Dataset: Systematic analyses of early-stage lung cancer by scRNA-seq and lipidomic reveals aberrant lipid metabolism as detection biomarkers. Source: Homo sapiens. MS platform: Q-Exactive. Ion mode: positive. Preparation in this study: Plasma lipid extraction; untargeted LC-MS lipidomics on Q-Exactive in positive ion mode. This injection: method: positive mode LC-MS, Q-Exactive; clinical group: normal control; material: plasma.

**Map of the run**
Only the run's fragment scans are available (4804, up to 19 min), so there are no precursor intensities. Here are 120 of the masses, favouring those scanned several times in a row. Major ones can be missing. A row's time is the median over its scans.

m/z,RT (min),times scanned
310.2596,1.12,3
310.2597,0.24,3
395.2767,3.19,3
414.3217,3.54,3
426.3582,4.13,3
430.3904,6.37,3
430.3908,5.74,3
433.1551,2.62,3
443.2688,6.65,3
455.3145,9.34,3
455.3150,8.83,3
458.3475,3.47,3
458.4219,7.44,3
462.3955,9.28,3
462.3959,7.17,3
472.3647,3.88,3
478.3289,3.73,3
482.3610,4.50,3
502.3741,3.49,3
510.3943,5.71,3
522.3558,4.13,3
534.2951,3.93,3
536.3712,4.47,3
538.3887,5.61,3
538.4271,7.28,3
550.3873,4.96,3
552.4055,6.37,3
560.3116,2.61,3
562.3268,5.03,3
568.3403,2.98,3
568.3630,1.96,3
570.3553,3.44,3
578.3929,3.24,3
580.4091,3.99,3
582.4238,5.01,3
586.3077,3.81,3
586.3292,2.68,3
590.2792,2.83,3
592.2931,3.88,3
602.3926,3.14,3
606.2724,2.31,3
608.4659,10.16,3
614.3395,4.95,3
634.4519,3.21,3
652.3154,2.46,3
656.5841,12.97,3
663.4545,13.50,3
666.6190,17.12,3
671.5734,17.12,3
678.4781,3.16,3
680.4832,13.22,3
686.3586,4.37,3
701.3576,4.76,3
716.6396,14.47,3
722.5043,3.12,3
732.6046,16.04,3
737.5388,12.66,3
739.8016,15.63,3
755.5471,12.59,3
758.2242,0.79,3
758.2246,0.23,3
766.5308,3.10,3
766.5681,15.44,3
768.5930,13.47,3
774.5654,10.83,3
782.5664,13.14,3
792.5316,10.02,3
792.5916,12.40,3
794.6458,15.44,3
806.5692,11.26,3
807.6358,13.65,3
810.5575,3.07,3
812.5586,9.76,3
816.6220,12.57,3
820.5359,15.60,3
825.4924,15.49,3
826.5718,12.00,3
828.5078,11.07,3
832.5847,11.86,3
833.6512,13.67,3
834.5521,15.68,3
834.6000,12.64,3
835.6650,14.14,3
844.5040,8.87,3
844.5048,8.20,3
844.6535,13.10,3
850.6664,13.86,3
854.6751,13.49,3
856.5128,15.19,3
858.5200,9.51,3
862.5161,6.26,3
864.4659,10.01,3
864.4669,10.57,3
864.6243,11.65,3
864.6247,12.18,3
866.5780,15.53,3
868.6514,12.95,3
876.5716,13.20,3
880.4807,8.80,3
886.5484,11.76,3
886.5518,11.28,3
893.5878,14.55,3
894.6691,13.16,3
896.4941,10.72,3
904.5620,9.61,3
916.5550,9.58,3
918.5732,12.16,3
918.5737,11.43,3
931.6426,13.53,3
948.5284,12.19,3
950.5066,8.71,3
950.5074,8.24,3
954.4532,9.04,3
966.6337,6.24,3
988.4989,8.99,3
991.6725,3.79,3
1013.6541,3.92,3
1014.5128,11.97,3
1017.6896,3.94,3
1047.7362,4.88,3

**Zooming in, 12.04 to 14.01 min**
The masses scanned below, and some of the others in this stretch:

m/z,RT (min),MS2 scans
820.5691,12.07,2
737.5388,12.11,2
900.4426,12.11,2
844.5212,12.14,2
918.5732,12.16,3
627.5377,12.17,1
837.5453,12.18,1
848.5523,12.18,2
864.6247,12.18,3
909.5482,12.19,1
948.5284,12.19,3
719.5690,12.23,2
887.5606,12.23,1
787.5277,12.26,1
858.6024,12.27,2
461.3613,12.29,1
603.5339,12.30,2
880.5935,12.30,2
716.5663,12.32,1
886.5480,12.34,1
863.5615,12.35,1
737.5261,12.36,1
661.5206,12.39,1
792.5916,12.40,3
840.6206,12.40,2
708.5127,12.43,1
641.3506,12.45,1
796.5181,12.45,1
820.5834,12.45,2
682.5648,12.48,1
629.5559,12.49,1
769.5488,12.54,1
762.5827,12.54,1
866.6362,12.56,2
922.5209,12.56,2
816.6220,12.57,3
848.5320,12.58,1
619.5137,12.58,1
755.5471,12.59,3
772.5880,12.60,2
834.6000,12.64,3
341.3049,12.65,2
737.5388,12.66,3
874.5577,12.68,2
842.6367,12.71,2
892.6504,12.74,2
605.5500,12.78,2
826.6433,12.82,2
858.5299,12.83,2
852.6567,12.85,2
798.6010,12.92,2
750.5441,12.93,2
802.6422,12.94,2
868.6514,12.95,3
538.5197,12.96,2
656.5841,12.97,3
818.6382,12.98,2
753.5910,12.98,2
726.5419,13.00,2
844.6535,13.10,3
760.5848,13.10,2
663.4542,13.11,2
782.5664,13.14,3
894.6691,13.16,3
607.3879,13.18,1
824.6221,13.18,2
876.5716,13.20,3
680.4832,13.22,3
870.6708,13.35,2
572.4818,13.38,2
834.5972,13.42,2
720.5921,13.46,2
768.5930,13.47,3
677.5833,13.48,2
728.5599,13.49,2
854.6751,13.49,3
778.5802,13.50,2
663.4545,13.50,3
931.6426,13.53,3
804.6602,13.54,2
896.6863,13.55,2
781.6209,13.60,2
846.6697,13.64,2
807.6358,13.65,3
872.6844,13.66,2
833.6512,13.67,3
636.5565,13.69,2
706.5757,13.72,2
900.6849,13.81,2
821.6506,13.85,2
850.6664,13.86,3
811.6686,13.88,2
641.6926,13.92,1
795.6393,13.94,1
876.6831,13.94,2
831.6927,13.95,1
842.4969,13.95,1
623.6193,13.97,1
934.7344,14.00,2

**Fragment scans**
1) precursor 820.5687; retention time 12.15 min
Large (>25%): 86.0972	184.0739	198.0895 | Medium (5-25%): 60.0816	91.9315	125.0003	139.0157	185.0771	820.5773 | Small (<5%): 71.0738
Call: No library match. Formula: undetermined. Low-mass fragments fit 86.0972 C5H12N+, 60.0816 C3H10N+.

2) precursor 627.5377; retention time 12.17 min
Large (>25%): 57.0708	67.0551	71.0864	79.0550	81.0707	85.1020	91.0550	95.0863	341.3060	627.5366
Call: Ion formula probably C41H71O4+. (p = 0.51).
Fragment ions: 57.0708 C4H9+; 67.0551 C5H7+; 71.0864 C5H11+; 79.0550 C6H7+; 81.0707 C6H9+; 85.1020 C6H13+; 91.0550 C7H7+; 95.0863 C7H11+; 341.3060 C21H41O3+; 627.5366 precursor

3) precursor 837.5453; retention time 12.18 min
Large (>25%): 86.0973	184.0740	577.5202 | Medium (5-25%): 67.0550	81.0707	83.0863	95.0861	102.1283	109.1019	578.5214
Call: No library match. Formula: undetermined. Low-mass fragments fit 109.1019 C8H13+, 102.1283 C6H16N+, 95.0861 C7H11+, 86.0973 C5H12N+, 83.0863 C6H11+, 81.0707 C6H9+, 67.0550 C5H7+.

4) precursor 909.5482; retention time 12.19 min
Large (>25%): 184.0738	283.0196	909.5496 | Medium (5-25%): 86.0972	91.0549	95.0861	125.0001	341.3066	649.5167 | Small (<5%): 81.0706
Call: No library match. Formula: undetermined. Low-mass fragments fit 95.0861 C7H11+, 91.0549 C7H7+, 86.0972 C5H12N+.

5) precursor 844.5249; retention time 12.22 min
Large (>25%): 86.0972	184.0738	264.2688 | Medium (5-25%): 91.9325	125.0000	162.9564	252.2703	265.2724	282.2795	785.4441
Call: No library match. Formula: undetermined. Low-mass fragments fit 86.0972 C5H12N+.

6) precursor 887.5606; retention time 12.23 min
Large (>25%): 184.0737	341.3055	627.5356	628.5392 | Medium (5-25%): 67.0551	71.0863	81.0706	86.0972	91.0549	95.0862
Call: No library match. Formula: undetermined. Low-mass fragments fit 95.0862 C7H11+, 91.0549 C7H7+, 86.0972 C5H12N+, 81.0706 C6H9+, 71.0863 C5H11+, 67.0551 C5H7+. Often a marker: 91.0549 (benzyl or tropylium); isomers are possible.

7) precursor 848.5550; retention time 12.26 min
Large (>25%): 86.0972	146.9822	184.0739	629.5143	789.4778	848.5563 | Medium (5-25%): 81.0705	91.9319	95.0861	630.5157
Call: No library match. Formula: undetermined. Low-mass fragments fit 95.0861 C7H11+, 86.0972 C5H12N+, 81.0705 C6H9+.

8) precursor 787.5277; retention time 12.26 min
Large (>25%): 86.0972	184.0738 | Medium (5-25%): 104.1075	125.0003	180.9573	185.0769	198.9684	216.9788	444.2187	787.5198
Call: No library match. Formula: undetermined. Low-mass fragments fit 104.1075 C5H14NO+, 86.0972 C5H12N+.

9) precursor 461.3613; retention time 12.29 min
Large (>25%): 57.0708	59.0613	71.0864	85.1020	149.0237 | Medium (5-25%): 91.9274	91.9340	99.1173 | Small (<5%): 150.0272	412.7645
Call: Tentatively CC(C)CCCCCCCCOC(=O)c1ccccc1C(=O)OCCCCCCCC(C)C or a related isomer (C29H48O4, [M+H]+). (p = 0.51). Likely class: Benzene and substituted derivatives.
Possible structures for C29H48O4 [M+H]+ (probability): CC(C)CCCCCCCCOC(=O)c1ccccc1C(=O)OCCCCCCCC(C)C: 10%; 1-O-decyl 2-O-undecyl benzene-1,2-dicarboxylate, CCCCCCCCCCCOC(=O)c1ccccc1C(=O)OCCCCCCCCCC: 8%; CC(C)CCCCCCCCCCOC(=O)c1ccccc1C(=O)OCCCCCC(C)C: 5%; 1-O-decyl 2-O-(9-methyldecyl) benzene-1,2-dicarboxylate, CCCCCCCCCCOC(=O)c1ccccc1C(=O)OCCCCCCCCC(C)C: 4%; 2-O-(8-methylnonyl) 1-O-undecyl benzene-1,2-dicarboxylate, CCCCCCCCCCCOC(=O)c1ccccc1C(=O)OCCCCCCCC(C)C: 3%; none of these: 70%
Fragment ions: 57.0708 C4H9+; 71.0864 C5H11+; 85.1020 C6H13+; 99.1173 C7H15+; 149.0237 C8H5O3+

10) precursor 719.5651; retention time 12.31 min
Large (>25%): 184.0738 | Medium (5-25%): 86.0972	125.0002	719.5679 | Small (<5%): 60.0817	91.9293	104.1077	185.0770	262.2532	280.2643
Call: Ion C39H80N2O7P+, likely [M+H]+ of C39H79N2O7P; structure open. (p = 0.87).
Fragment ions: 86.0972 C5H12N+; 719.5679 precursor

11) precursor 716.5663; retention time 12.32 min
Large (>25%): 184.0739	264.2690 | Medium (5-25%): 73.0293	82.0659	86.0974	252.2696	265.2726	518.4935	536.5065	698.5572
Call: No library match. Ranked ion formulas (unconfirmed): C40H79NO7P+ 0.31; C47H74NO4+ 0.10. Mass differences fit H2O to 698.5572, C6H12O6 to 536.5065. Low-mass fragments fit 86.0974 C5H12N+, 82.0659 C5H8N+, 73.0293 C3H5O2+.

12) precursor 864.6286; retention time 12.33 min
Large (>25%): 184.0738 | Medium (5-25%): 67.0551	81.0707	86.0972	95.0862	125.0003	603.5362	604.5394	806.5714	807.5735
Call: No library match. Formula: undetermined. Low-mass fragments fit 95.0862 C7H11+, 86.0972 C5H12N+, 81.0707 C6H9+, 67.0551 C5H7+.

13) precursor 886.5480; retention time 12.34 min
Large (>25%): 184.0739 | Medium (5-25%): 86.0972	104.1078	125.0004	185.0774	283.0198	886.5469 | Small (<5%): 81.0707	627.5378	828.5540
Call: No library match. Formula: undetermined. Low-mass fragments fit 104.1078 C5H14NO+, 86.0972 C5H12N+.

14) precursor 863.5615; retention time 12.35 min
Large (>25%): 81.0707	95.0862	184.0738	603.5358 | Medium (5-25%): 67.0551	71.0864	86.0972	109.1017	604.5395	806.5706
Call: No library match. Formula: undetermined. Low-mass fragments fit 95.0862 C7H11+, 86.0972 C5H12N+, 81.0707 C6H9+, 71.0864 C5H11+, 67.0551 C5H7+.

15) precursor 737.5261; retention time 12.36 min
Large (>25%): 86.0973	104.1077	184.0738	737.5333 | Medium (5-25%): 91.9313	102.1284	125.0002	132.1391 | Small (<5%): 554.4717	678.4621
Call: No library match. Formula: undetermined. Low-mass fragments fit 132.1391 C7H18NO+, 104.1077 C5H14NO+, 102.1284 C6H16N+, 86.0973 C5H12N+. Often a marker: 104.1077 (choline); isomers are possible.

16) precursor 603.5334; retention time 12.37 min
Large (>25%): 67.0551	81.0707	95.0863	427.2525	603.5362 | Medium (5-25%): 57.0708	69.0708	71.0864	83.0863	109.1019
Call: Ion formula probably C39H71O4+.
Fragment ions: 57.0708 C4H9+; 67.0551 C5H7+; 69.0708 C5H9+; 71.0864 C5H11+; 81.0707 C6H9+; 83.0863 C6H11+; 95.0863 C7H11+; 109.1019 C8H13+; 603.5362 precursor

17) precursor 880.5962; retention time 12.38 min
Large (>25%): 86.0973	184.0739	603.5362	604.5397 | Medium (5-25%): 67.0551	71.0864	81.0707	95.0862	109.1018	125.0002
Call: Ion formula probably C45H87NO13P+. This scan alone may not settle the call. (p = 0.77).
Fragment ions: 67.0551 C5H7+; 71.0864 C5H11+; 81.0707 C6H9+; 95.0862 C7H11+; 109.1018 C8H13+; 125.0002 C2H6O4P+; 603.5362 C39H71O4+

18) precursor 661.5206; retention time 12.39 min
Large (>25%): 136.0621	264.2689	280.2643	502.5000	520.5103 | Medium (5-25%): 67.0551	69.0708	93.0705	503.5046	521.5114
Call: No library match. Formula: undetermined. Low-mass fragments fit 93.0705 C7H9+, 69.0708 C5H9+, 67.0551 C5H7+.

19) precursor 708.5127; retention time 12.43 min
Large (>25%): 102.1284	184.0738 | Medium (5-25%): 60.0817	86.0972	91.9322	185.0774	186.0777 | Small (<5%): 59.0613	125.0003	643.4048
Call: Ion formula probably C39H76KNO5P+. Another ion of the same compound would help confirm this. (p = 0.57).
Fragment ions: 60.0817 C3H10N+; 86.0972 C5H12N+; 102.1284 C6H16N+

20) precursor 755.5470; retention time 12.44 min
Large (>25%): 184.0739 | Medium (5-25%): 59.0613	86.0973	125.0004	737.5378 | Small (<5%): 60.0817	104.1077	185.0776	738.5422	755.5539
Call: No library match. Formula: undetermined. Mass differences fit H2O to 737.5378. Low-mass fragments fit 86.0973 C5H12N+, 59.0613 C2H7N2+.

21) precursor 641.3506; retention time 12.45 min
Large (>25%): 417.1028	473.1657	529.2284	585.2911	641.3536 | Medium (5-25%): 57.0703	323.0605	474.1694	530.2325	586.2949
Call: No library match. Formula: undetermined. Mass differences fit C4H8 to 585.2911. Low-mass fragments fit 57.0703 C4H9+.

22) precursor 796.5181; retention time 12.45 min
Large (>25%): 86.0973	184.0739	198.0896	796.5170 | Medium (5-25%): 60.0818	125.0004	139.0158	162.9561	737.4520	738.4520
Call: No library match. Formula: undetermined. Mass differences fit C3H9N to 737.4520. Low-mass fragments fit 86.0973 C5H12N+, 60.0818 C3H10N+.

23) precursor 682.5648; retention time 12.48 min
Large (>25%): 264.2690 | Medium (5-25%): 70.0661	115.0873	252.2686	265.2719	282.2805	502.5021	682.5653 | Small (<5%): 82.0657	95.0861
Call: Likely the lipid HexCer 34:1;O2 (C40H77NO8, [M+H-H2O]+). (p = 0.78).
Fragment ions: 70.0661 C4H8N+; 252.2686 C17H34N+; 264.2690 C18H34N+; 282.2805 C18H36NO+; 502.5021 C34H64NO+; 682.5653 precursor

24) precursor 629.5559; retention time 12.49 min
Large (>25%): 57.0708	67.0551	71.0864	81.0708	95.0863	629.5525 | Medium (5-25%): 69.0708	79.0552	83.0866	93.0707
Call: Ion formula probably C37H74NO6+.

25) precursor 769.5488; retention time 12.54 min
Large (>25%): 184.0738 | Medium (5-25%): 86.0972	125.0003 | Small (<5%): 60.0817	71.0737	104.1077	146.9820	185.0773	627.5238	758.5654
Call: A weak lead: PC 34:5, C42H74NO8P, [M+NH4]+. This scan alone may not settle the call. (p = 0.63).
Fragment ions: 60.0817 C3H10N+; 86.0972 C5H12N+

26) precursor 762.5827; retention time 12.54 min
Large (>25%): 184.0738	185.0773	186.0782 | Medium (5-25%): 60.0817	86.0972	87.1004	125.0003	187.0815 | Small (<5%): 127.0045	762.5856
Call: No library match. Formula: undetermined. Low-mass fragments fit 86.0972 C5H12N+, 60.0817 C3H10N+.

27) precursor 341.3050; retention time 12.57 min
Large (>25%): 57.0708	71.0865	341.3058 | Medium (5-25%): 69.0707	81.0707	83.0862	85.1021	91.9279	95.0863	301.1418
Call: Likely the lipid MG 18:0 (C21H42O4, [M+H-H2O]+). (p = 0.89).
Fragment ions: 57.0708 C4H9+; 69.0707 C5H9+; 71.0865 C5H11+; 81.0707 C6H9+; 83.0862 C6H11+; 85.1021 C6H13+; 95.0863 C7H11+; 341.3058 precursor

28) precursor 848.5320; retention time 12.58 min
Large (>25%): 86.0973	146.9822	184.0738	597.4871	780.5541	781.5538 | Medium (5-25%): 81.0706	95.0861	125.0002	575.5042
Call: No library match. Formula: undetermined. Low-mass fragments fit 95.0861 C7H11+, 86.0973 C5H12N+, 81.0706 C6H9+.

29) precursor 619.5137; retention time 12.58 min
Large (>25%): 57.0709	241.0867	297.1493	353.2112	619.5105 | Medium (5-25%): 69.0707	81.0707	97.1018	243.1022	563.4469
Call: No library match. Ranked ion formulas (unconfirmed): C42H67O3+ 0.10. Low-mass fragments fit 97.1018 C7H13+, 81.0707 C6H9+, 69.0707 C5H9+, 57.0709 C4H9+.

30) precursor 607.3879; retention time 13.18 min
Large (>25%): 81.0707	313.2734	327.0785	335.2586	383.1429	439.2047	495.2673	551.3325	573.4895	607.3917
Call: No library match. Formula: undetermined. Low-mass fragments fit 81.0707 C6H9+.

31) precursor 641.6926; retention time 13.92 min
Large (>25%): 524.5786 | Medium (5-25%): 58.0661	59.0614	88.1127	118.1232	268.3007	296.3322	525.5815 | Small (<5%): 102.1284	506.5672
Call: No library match. Formula: undetermined. Low-mass fragments fit 118.1232 C6H16NO+, 88.1127 C5H14N+, 59.0614 C2H7N2+, 58.0661 C3H8N+.

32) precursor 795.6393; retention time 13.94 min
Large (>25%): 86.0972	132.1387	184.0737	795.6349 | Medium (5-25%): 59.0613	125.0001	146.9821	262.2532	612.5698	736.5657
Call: Ion formula probably C44H89N2NaO6P+. (p = 0.54).
Fragment ions: 59.0613 C2H7N2+; 86.0972 C5H12N+; 132.1387 C7H18NO+; 736.5657 C41H80NNaO6P+ loss of C3H9N; 795.6349 precursor

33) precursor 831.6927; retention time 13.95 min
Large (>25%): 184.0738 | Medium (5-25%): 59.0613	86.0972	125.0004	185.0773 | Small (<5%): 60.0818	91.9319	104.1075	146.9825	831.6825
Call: Ion formula probably C47H96N2O7P+. Another ion of the same compound would help confirm this. (p = 0.68).
Fragment ions: 59.0613 C2H7N2+; 86.0972 C5H12N+

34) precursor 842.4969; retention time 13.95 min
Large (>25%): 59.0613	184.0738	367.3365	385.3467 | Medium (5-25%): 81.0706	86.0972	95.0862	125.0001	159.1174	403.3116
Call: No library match. Formula: undetermined. Low-mass fragments fit 95.0862 C7H11+, 86.0972 C5H12N+, 81.0706 C6H9+, 59.0613 C2H7N2+.

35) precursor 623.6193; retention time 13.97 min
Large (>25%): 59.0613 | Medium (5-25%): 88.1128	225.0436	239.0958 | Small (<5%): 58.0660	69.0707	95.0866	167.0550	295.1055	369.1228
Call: Ion formula probably C40H80NO3+. What was isolated is the M+1 isotope of that ion.

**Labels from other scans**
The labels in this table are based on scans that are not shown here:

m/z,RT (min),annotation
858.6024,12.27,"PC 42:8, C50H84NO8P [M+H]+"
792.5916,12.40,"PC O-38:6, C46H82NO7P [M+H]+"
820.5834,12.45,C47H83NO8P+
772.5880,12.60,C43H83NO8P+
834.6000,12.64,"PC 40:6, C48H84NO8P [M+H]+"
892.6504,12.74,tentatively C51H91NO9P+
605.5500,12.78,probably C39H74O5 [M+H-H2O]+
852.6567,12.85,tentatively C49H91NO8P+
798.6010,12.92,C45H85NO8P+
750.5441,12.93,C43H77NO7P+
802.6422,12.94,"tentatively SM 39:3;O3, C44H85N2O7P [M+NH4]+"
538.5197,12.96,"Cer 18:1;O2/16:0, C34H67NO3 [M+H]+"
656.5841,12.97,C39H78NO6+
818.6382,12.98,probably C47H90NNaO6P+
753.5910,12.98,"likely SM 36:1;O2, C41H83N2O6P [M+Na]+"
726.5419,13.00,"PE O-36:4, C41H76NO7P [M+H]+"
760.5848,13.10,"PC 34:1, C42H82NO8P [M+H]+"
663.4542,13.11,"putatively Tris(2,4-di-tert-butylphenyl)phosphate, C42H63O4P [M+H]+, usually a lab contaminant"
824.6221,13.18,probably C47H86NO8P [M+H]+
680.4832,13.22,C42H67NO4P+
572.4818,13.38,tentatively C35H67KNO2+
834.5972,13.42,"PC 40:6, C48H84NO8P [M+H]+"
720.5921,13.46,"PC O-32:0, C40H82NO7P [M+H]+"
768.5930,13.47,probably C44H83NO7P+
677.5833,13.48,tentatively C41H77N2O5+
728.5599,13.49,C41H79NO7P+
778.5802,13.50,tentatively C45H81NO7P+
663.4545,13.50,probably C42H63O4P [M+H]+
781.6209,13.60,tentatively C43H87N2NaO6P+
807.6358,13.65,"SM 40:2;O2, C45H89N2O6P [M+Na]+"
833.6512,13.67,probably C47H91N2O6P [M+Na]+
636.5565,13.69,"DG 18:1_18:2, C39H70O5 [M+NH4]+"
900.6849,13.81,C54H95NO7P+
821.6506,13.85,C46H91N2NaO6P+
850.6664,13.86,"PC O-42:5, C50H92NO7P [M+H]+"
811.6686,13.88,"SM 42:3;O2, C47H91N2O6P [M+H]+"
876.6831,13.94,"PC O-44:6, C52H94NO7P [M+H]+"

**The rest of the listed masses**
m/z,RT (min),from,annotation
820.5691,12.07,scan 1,unassigned
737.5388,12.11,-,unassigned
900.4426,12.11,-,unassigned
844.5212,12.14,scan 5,unassigned
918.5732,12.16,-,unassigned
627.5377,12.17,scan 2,tentatively C41H71O4+
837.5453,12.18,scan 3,unassigned
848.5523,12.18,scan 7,unassigned
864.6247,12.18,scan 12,unassigned
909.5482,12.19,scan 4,unassigned
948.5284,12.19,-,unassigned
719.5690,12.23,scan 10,probably C39H79N2O7P [M+H]+
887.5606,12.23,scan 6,unassigned
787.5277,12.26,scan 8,unassigned
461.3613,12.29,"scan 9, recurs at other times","tentatively CC(C)CCCCCCCCOC(=O)c1ccccc1C(=O)OCCCCCCCC(C)C or an isomer, C29H48O4 [M+H]+, usually a lab contaminant (perhaps background, or a peak's tail)"
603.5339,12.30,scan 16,tentatively C39H71O4+
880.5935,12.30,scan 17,tentatively C45H87NO13P+
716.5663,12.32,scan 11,unassigned
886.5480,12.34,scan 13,unassigned
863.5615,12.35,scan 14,unassigned
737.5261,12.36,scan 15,unassigned
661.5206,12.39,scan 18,unassigned
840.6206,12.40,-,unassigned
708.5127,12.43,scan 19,tentatively C39H76KNO5P+
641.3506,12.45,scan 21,unassigned
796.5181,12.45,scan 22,unassigned
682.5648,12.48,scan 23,"likely HexCer 34:1;O2, C40H77NO8 [M+H-H2O]+"
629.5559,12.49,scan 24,perhaps an isotope peak of C37H74NO6+
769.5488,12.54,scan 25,"tentatively PC 34:5, C42H74NO8P [M+NH4]+"
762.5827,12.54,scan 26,unassigned
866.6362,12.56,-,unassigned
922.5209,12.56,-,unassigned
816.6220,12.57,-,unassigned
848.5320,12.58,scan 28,unassigned
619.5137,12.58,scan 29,unassigned
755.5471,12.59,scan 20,unassigned
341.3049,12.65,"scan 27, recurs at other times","likely MG 18:0, C21H42O4 [M+H-H2O]+ (perhaps background, or a peak's tail)"
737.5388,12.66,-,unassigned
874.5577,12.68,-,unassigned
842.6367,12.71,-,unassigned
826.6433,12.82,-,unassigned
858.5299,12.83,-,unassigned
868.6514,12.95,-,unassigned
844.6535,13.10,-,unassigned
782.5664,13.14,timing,probably [M+Na]+ of the molecule that gives 760.5848 (PC 34:1)
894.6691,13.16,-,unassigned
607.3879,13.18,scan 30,unassigned
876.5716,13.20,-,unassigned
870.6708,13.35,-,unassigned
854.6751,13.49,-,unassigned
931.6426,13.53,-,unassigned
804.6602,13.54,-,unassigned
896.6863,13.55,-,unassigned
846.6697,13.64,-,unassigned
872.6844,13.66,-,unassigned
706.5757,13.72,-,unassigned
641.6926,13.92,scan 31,unassigned
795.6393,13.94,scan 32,tentatively C44H89N2NaO6P+
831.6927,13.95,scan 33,tentatively C47H96N2O7P+
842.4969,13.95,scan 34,unassigned
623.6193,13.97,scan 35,perhaps an isotope peak of C40H80NO3+
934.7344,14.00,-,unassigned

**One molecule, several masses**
- At 13.10 min, 2 masses probably come from one molecule, PC 34:1 (C42H82NO8P): 760.5848 [M+H]+ and 782.5664 [M+Na]+.